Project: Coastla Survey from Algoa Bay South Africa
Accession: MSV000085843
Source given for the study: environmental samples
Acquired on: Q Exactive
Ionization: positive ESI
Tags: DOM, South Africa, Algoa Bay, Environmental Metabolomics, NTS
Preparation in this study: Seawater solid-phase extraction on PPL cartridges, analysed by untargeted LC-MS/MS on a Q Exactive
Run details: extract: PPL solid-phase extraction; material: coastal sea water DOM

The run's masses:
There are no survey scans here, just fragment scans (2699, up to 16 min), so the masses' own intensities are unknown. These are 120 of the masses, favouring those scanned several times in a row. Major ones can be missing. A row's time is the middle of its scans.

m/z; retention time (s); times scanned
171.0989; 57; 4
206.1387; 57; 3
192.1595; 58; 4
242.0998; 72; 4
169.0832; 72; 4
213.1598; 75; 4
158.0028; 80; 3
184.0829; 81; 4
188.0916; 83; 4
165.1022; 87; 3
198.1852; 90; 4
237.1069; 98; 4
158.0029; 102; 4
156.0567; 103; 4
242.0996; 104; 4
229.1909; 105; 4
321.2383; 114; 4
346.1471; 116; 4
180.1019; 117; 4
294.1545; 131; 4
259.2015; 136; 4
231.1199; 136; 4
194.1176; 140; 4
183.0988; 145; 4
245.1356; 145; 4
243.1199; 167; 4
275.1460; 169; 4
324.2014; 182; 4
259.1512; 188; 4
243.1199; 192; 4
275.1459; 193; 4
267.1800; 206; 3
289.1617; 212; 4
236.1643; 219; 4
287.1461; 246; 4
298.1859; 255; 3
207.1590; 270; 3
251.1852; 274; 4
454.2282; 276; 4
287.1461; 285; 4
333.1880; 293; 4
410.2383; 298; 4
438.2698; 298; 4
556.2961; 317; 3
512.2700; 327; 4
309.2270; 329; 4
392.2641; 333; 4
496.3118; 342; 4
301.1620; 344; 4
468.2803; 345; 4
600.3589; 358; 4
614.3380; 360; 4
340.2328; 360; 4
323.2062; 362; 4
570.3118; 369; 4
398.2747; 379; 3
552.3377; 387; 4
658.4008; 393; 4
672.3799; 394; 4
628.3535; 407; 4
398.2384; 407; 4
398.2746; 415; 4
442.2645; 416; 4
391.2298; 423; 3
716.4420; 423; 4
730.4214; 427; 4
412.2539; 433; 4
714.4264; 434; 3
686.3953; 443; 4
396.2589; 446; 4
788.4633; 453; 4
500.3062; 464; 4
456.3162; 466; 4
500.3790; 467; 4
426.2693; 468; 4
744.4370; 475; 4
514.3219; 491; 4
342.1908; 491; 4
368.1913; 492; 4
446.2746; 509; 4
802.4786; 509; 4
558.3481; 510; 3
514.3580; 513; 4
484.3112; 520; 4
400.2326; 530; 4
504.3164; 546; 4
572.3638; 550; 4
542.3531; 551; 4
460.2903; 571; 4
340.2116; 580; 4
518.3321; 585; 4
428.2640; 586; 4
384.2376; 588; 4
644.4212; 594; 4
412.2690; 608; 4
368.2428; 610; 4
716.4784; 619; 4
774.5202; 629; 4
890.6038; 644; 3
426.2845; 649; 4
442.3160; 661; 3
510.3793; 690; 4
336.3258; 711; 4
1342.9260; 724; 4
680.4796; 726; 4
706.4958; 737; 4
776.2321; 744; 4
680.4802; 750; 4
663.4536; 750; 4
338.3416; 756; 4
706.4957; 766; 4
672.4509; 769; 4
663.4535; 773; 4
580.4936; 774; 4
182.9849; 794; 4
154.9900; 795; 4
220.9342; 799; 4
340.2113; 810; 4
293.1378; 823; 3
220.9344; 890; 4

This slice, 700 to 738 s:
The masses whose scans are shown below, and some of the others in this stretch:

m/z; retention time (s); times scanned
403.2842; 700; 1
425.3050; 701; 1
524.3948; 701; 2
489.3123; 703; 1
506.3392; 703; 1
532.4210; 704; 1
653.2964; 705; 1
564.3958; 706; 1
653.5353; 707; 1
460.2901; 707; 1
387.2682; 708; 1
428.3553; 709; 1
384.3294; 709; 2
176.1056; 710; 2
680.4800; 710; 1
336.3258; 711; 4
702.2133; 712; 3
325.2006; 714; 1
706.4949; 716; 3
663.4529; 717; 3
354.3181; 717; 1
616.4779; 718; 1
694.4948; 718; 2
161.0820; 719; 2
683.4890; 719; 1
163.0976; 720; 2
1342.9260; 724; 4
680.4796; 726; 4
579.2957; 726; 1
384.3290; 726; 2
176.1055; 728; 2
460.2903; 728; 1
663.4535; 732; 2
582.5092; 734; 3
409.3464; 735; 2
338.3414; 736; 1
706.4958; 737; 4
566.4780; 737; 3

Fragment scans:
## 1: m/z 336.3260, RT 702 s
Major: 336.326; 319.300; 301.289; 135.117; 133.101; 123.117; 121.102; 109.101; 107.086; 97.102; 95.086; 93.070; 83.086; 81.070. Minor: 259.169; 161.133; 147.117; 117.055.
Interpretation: Composition C22H42NO+; not identified further.
Peaks: 336.326 C22H42NO+ (precursor); 319.300 C22H39O+ (loss of NH3); 301.289 C22H37+ (loss of H2O + NH3); 161.133 C12H17+; 147.117 C11H15+; 135.117 C10H15+; 133.101 C10H13+; 123.117 C9H15+; 121.102 C9H13+; 109.101 C8H13+; 107.086 C8H11+; 97.102 C7H13+; 95.086 C7H11+; 93.070 C7H9+; 83.086 C6H11+; 81.070 C6H9+

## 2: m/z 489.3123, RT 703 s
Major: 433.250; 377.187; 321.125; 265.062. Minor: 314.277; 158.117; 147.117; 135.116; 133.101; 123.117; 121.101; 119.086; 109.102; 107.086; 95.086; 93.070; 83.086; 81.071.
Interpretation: Likely formula C29H45O4P ([M+H]+, ion C29H46O4P+). Class: Organic phosphoric acids and derivatives.
Peaks: 433.250 C25H38O4P+ (loss of C4H8); 377.187 C21H30O4P+; 321.125 C17H22O4P+; 265.062 C13H14O4P+; 109.102 C8H13+; 95.086 C7H11+; 81.071 C6H9+

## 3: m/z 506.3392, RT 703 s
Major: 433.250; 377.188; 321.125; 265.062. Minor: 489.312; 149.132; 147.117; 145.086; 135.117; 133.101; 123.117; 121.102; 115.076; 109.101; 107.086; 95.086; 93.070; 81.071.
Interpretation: Elutes with scan 2, and the two masses fit one molecule, C29H45O4P, as [M+H]+ there and [M+NH4]+ here. Tentatively bis(2,4-ditert-butylphenyl) methyl phosphate, COP(=O)(Oc1ccc(C(C)(C)C)cc1C(C)(C)C)Oc1ccc(C(C)(C)C)cc1C(C)(C)C (C29H45O4P, [M+NH4]+).
Possible structures for C29H45O4P [M+NH4]+ (probability): 0.63 bis(2,4-ditert-butylphenyl) methyl phosphate, COP(=O)(Oc1ccc(C(C)(C)C)cc1C(C)(C)C)Oc1ccc(C(C)(C)C)cc1C(C)(C)C; 0.37 other
Peaks: 433.250 C25H38O4P+ (loss of C4H11N); 377.188 C21H30O4P+; 321.125 C17H22O4P+; 265.062 C13H14O4P+; 95.086 C7H11+

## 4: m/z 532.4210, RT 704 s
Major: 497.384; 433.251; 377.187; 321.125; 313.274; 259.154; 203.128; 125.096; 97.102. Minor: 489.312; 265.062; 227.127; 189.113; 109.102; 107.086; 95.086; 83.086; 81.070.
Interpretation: Best ion formula, uncertain: C29H58NO7+.
Peaks: 497.384 C29H53O6+ (loss of H2O + NH3); 313.274 C19H37O3+; 259.154 C13H23O5+; 227.127 C12H19O4+; 203.128 C10H19O4+; 189.113 C9H17O4+; 125.096 C8H13O+; 109.102 C8H13+; 107.086 C8H11+; 97.102 C7H13+; 95.086 C7H11+; 83.086 C6H11+; 81.070 C6H9+

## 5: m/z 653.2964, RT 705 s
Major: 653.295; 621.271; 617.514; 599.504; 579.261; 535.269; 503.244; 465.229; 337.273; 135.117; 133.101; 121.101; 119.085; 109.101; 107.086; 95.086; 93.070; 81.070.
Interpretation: Likely formula C37H40N4O7 ([M+H]+, ion C37H41N4O7+). Class: Tetrapyrroles and derivatives. This scan alone may not settle the call.
Possible structures for C37H40N4O7 [M+H]+ (probability): 0.24 C=Cc1c(C)c2cc3nc(c4c5nc(cc6[nH]c(cc1[nH]2)c(C)c6CC)C(C)=C5C(=O)OC4(OC)C(=O)OC)C(CCC(=O)OC)C3C; 0.19 C=Cc1c2[nH]c(c1C)C=C1N=C(C(=C(O)C(=O)OC)C3=NC(=CC4=NC(=C2)C(C)=C4CC)C(C)=C3C(=O)OC)C(CCC(=O)OC)C1C; 0.03 CCC1=C(C=O)c2cc3[nH]c(cc4nc(c5c6[nH]c(cc1n2)c(C)c6C(=O)C5(OC)C(=O)OC)C(CCC(=O)OC)C4C)c(C)c3CC (in silico); 0.54 other
Peaks: 653.295 C37H41N4O7+ (precursor); 621.271 C36H37N4O6+ (loss of CH4O); 579.261 C34H35N4O5+ (loss of C3H6O2); 135.117 C10H15+; 133.101 C10H13+; 121.101 C9H13+; 119.085 C9H11+; 109.101 C8H13+; 107.086 C8H11+; 95.086 C7H11+; 93.070 C7H9+; 81.070 C6H9+

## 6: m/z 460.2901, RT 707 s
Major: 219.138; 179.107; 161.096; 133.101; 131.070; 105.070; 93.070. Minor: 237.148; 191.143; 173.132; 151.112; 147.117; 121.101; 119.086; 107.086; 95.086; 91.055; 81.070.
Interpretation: Likely formula C23H38O8 ([M+NH4]+, ion C23H42NO8+).
Peaks: 237.148 C14H21O3+; 219.138 C14H19O2+; 191.143 C13H19O+; 179.107 C11H15O2+; 173.132 C13H17+; 161.096 C11H13O+; 151.112 C10H15O+; 147.117 C11H15+; 133.101 C10H13+; 131.070 C6H11O3+; 121.101 C9H13+; 119.086 C9H11+; 107.086 C8H11+; 105.070 C8H9+; 95.086 C7H11+; 93.070 C7H9+; 91.055 C7H7+; 81.070 C6H9+

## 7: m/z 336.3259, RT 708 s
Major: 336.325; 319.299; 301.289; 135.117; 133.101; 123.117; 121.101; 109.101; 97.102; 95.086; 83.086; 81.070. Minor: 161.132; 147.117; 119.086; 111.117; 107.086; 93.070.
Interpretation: Composition C22H42NO+; not identified further.
Peaks: 336.325 C22H42NO+ (precursor); 319.299 C22H39O+ (loss of NH3); 301.289 C22H37+ (loss of H2O + NH3); 161.132 C12H17+; 147.117 C11H15+; 135.117 C10H15+; 133.101 C10H13+; 123.117 C9H15+; 121.101 C9H13+; 119.086 C9H11+; 111.117 C8H15+; 109.101 C8H13+; 107.086 C8H11+; 97.102 C7H13+; 95.086 C7H11+; 93.070 C7H9+; 83.086 C6H11+; 81.070 C6H9+

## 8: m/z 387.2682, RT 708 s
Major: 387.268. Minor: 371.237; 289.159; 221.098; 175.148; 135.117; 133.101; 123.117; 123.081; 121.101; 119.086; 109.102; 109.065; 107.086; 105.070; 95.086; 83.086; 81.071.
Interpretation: Small ions: 135.117 C10H15+, 133.101 C10H13+, 123.117 C9H15+, 123.081 C8H11O+, 121.101 C9H13+, 119.086 C9H11+, 109.102 C8H13+, 109.065 C7H9O+, 107.086 C8H11+, 105.070 C8H9+, 95.086 C7H11+.

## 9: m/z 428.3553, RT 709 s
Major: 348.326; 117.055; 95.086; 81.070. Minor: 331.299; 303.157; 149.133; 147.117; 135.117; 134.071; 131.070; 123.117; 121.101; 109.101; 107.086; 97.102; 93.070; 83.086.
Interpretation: Small ions: 149.133 C11H17+, 147.117 C11H15+, 134.071 C7H8N3+, 131.070 C6H11O3+, 123.117 C9H15+, 121.101 C9H13+, 117.055 C5H9O3+, 109.101 C8H13+, 107.086 C8H11+, 97.102 C7H13+, 95.086 C7H11+, 93.070 C7H9+, 81.070 C6H9+.

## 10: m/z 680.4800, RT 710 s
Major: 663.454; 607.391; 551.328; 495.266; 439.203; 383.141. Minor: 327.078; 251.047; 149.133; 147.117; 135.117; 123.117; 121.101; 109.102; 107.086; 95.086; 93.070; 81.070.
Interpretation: Likely Tris(2,4-di-tert-butylphenyl)phosphate, CC(C)(C)c1ccc(OP(=O)(Oc2ccc(C(C)(C)C)cc2C(C)(C)C)Oc2ccc(C(C)(C)C)cc2C(C)(C)C)c(C(C)(C)C)c1 (C42H63O4P, [M+NH4]+).
Possible structures for C42H63O4P [M+NH4]+ (probability): 0.84 Tris(2,4-di-tert-butylphenyl)phosphate, CC(C)(C)c1ccc(OP(=O)(Oc2ccc(C(C)(C)C)cc2C(C)(C)C)Oc2ccc(C(C)(C)C)cc2C(C)(C)C)c(C(C)(C)C)c1; 0.16 other
Peaks: 663.454 C42H64O4P+ (loss of NH3); 607.391 C38H56O4P+ (loss of C4H11N); 551.328 C34H48O4P+; 495.266 C30H40O4P+; 439.203 C26H32O4P+; 383.141 C22H24O4P+; 327.078 C18H16O4P+

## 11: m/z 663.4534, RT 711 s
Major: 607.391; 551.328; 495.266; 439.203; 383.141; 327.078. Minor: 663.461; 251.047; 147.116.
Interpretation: Tentative formulas, best first: C42H64O4P+, score 0.73. Top candidate: [M+H]+ of C42H63O4P. Under C42H64O4P+: assigned ions: 607.391 C38H56O4P+, 551.328 C34H48O4P+, 495.266 C30H40O4P+, 439.203 C26H32O4P+, 383.141 C22H24O4P+, 327.078 C18H16O4P+. Precursor loses C4H8 to 607.391.

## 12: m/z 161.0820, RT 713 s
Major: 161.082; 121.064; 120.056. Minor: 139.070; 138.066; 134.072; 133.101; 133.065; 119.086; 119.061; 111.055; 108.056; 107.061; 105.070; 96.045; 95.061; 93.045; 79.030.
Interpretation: Composition C8H9N4+; not identified further.
Peaks: 161.082 C8H9N4+ (precursor); 134.072 C7H8N3+ (loss of HCN); 121.064 C6H7N3+•; 120.056 C6H6N3+ (loss of C2H3N); 93.045 C5H5N2+ (loss of C3H4N2); 79.030 C4H3N2+ (loss of C4H6N2)

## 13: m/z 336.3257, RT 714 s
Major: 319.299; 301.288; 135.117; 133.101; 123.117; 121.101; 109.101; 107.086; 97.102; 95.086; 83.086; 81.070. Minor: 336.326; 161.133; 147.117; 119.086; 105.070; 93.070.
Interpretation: Composition C22H42NO+; not identified further.
Peaks: 336.326 C22H42NO+ (precursor); 319.299 C22H39O+ (loss of NH3); 161.133 C12H17+; 147.117 C11H15+; 135.117 C10H15+; 133.101 C10H13+; 123.117 C9H15+; 121.101 C9H13+; 119.086 C9H11+; 109.101 C8H13+; 107.086 C8H11+; 105.070 C8H9+; 97.102 C7H13+; 95.086 C7H11+; 93.070 C7H9+; 83.086 C6H11+; 81.070 C6H9+

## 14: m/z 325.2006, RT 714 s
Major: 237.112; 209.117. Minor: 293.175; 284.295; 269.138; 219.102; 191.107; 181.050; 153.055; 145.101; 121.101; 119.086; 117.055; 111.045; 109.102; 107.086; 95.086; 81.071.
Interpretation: Likely formula C18H28O5 ([M+H]+, ion C18H29O5+).
Peaks: 293.175 C17H25O4+ (loss of CH4O); 269.138 C14H21O5+ (loss of C4H8); 237.112 C13H17O4+ (loss of C5H12O); 209.117 C12H17O3+; 191.107 C12H15O2+; 181.050 C9H9O4+; 153.055 C8H9O3+; 145.101 C11H13+; 121.101 C9H13+; 119.086 C9H11+; 117.055 C5H9O3+; 111.045 C6H7O2+; 109.102 C8H13+; 107.086 C8H11+; 95.086 C7H11+; 81.071 C6H9+

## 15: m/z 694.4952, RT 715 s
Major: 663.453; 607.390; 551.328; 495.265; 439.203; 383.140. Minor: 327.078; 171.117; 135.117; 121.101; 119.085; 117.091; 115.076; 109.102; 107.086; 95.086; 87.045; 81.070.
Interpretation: Small ions: 121.101 C9H13+, 117.091 C6H13O2+, 95.086 C7H11+.

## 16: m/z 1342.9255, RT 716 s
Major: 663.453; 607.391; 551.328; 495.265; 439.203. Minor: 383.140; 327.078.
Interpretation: Best ion formula, uncertain: C84H130NO8P2+. Another ion of the same compound would help confirm this. Some main peaks are unassigned, so the spectrum may be mixed.

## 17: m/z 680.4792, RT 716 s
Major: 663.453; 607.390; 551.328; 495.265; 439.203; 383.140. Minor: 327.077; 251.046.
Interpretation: Likely Tris(2,4-di-tert-butylphenyl)phosphate, CC(C)(C)c1ccc(OP(=O)(Oc2ccc(C(C)(C)C)cc2C(C)(C)C)Oc2ccc(C(C)(C)C)cc2C(C)(C)C)c(C(C)(C)C)c1 (C42H63O4P, [M+NH4]+).

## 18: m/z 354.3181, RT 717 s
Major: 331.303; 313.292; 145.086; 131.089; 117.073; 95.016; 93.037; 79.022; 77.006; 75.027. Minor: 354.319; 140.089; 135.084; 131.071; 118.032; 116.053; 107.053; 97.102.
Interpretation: Small ions: 145.086 C7H13O3+, 131.071 C6H11O3+, 97.102 C7H13+.

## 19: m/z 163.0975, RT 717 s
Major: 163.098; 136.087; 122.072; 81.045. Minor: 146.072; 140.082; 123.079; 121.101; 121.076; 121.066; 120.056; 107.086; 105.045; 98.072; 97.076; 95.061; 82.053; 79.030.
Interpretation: Composition C8H11N4+; not identified further.
Peaks: 163.098 C8H11N4+ (precursor); 136.087 C7H10N3+ (loss of HCN); 123.079 C6H9N3+•; 122.072 C6H8N3+ (loss of C2H3N); 97.076 C5H9N2+ (loss of C3H2N2); 95.061 C5H7N2+ (loss of C3H4N2); 81.045 C4H5N2+ (loss of C4H6N2)

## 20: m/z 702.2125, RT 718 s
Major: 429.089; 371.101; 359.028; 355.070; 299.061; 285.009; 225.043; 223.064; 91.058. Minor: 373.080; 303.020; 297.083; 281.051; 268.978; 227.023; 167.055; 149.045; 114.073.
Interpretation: Likely siloxane background ion.

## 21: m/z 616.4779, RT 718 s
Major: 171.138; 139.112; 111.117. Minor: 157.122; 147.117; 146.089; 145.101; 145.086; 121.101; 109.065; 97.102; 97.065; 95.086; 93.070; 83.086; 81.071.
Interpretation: Tentative formulas, best first: C34H66NO8+, score 0.88. Under C34H66NO8+: fragments: 171.138 C10H19O2+, 157.122 C9H17O2+, 139.112 C9H15O+, 121.101 C9H13+, 111.117 C8H15+.

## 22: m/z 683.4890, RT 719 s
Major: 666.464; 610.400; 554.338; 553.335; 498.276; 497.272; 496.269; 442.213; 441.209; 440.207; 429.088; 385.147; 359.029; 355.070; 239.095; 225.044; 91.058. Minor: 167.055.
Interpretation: Likely siloxane background ion. This scan alone may not settle the call.

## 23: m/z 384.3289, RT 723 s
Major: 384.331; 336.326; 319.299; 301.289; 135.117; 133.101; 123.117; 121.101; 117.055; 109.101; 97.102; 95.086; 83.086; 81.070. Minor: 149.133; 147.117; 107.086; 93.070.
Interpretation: Likely formula C23H45NOS ([M+H]+, ion C23H46NOS+).
Peaks: 384.331 C23H46NOS+ (precursor); 336.326 C22H42NO+ (loss of CH4S); 319.299 C22H39O+; 301.289 C22H37+; 149.133 C11H17+; 147.117 C11H15+; 135.117 C10H15+; 133.101 C10H13+; 123.117 C9H15+; 121.101 C9H13+; 109.101 C8H13+; 107.086 C8H11+; 97.102 C7H13+; 95.086 C7H11+; 93.070 C7H9+; 83.086 C6H11+; 81.070 C6H9+

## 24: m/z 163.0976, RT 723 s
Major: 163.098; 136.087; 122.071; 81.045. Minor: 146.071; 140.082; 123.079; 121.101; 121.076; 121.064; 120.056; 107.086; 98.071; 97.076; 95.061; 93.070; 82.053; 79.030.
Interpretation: Composition C8H11N4+; not identified further.
Peaks: 163.098 C8H11N4+ (precursor); 136.087 C7H10N3+ (loss of HCN); 123.079 C6H9N3+•; 122.071 C6H8N3+ (loss of C2H3N); 97.076 C5H9N2+ (loss of C3H2N2); 95.061 C5H7N2+ (loss of C3H4N2); 81.045 C4H5N2+ (loss of C4H6N2)

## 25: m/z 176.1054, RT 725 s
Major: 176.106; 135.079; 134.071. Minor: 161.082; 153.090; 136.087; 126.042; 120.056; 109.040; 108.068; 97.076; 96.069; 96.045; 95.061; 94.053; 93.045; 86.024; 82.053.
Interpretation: Small ions: 134.071 C7H8N3+.

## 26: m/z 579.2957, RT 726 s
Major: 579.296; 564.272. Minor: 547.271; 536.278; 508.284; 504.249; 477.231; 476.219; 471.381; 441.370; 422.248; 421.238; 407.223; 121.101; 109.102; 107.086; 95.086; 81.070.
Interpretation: Composition C35H39N4O4+; not identified further. This scan alone may not settle the call.

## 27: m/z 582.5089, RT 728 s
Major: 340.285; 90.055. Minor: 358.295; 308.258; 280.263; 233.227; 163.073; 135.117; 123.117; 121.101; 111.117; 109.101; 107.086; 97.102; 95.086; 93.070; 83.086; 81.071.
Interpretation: Likely formula C35H67NO5 ([M+H]+, ion C35H68NO5+). Class: Carboxylic acids and derivatives.
Possible structures for C35H67NO5 [M+H]+ (probability): 0.20 COC(=O)CNC(=O)CC(CCCCCCCCCCCC(C)C)OC(=O)CCCCCCCCCCCC(C)C (in silico); 0.80 other
Peaks: 358.295 C20H40NO4+; 340.285 C20H38NO3+; 308.258 C19H34NO2+; 280.263 C18H34NO+; 233.227 C17H29+; 135.117 C10H15+; 123.117 C9H15+; 121.101 C9H13+; 111.117 C8H15+; 109.101 C8H13+; 107.086 C8H11+; 97.102 C7H13+; 95.086 C7H11+; 93.070 C7H9+; 90.055 C3H8NO2+; 83.086 C6H11+; 81.071 C6H9+

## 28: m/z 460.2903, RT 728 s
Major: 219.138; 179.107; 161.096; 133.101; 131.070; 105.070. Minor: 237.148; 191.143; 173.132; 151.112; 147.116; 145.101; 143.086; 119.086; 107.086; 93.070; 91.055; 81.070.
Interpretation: Likely formula C23H38O8 ([M+NH4]+, ion C23H42NO8+).
Peaks: 219.138 C14H19O2+; 191.143 C13H19O+; 179.107 C11H15O2+; 173.132 C13H17+; 161.096 C11H13O+; 151.112 C10H15O+; 147.116 C11H15+; 145.101 C11H13+; 143.086 C11H11+; 133.101 C10H13+; 131.070 C6H11O3+; 119.086 C9H11+; 107.086 C8H11+; 105.070 C8H9+; 93.070 C7H9+; 91.055 C7H7+; 81.070 C6H9+

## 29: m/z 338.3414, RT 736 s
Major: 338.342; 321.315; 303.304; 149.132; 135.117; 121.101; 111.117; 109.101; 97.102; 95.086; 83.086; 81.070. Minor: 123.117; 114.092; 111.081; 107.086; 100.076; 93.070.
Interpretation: Likely formula C22H43NO ([M+H]+, ion C22H44NO+). Class: Fatty Acyls.
Peaks: 338.342 C22H44NO+ (precursor); 321.315 C22H41O+ (loss of NH3); 303.304 C22H39+ (loss of H2O + NH3); 149.132 C11H17+; 135.117 C10H15+; 123.117 C9H15+; 121.101 C9H13+; 114.092 C6H12NO+; 111.117 C8H15+; 111.081 C7H11O+; 109.101 C8H13+; 107.086 C8H11+; 100.076 C5H10NO+; 97.102 C7H13+; 95.086 C7H11+; 93.070 C7H9+; 83.086 C6H11+; 81.070 C6H9+

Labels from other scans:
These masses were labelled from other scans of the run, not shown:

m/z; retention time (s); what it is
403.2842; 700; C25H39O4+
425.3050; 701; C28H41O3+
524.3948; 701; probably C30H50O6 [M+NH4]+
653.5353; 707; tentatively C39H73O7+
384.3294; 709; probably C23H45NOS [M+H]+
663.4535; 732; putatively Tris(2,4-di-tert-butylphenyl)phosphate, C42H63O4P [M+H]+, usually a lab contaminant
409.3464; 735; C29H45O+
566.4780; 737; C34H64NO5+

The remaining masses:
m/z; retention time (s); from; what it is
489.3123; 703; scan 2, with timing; probably [M+H]+ of the molecule that gives 506.3392 (tentatively bis(2,4-ditert-butylphenyl) methyl phosphate), usually a lab contaminant
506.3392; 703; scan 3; tentatively bis(2,4-ditert-butylphenyl) methyl phosphate, C29H45O4P [M+NH4]+, usually a lab contaminant
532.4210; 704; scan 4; tentatively C29H58NO7+
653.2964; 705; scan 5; probably C37H40N4O7 [M+H]+
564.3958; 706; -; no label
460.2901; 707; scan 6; probably C23H38O8 [M+NH4]+
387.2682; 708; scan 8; no label
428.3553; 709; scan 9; no label
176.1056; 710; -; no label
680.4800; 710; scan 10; likely Tris(2,4-di-tert-butylphenyl)phosphate, C42H63O4P [M+NH4]+, usually a lab contaminant
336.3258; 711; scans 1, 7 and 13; C22H42NO+
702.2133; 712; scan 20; probably a siloxane background ion
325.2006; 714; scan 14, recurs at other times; probably C18H28O5 [M+H]+ (perhaps background, or a peak's tail)
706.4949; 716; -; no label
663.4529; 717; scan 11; no label
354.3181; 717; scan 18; no label
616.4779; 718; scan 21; no label
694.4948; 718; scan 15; no label
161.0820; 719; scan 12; C8H9N4+
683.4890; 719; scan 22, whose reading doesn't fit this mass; no label
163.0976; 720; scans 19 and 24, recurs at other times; C8H11N4+ (perhaps background, or a peak's tail)
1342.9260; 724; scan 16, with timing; probably [2M+NH4]+ of the molecule that gives 680.4796 (likely Tris(2,4-di-tert-butylphenyl)phosphate), usually a lab contaminant
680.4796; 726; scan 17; likely Tris(2,4-di-tert-butylphenyl)phosphate, C42H63O4P [M+NH4]+, usually a lab contaminant
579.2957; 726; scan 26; probably C35H39N4O4+
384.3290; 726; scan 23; probably C23H45NOS [M+H]+
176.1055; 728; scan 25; no label
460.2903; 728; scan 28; probably C23H38O8 [M+NH4]+
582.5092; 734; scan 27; probably C35H67NO5 [M+H]+
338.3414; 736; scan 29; probably C22H43NO [M+H]+
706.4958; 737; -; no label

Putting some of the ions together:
- At 703 s, 2 masses probably come from one molecule, tentatively bis(2,4-ditert-butylphenyl) methyl phosphate (C29H45O4P), usually a lab contaminant: 506.3392 [M+NH4]+ and 489.3123 [M+H]+.
- At 726 s, 2 masses probably come from one molecule, likely Tris(2,4-di-tert-butylphenyl)phosphate (C42H63O4P), usually a lab contaminant: 680.4796 [M+NH4]+ and 1342.9260 [2M+NH4]+.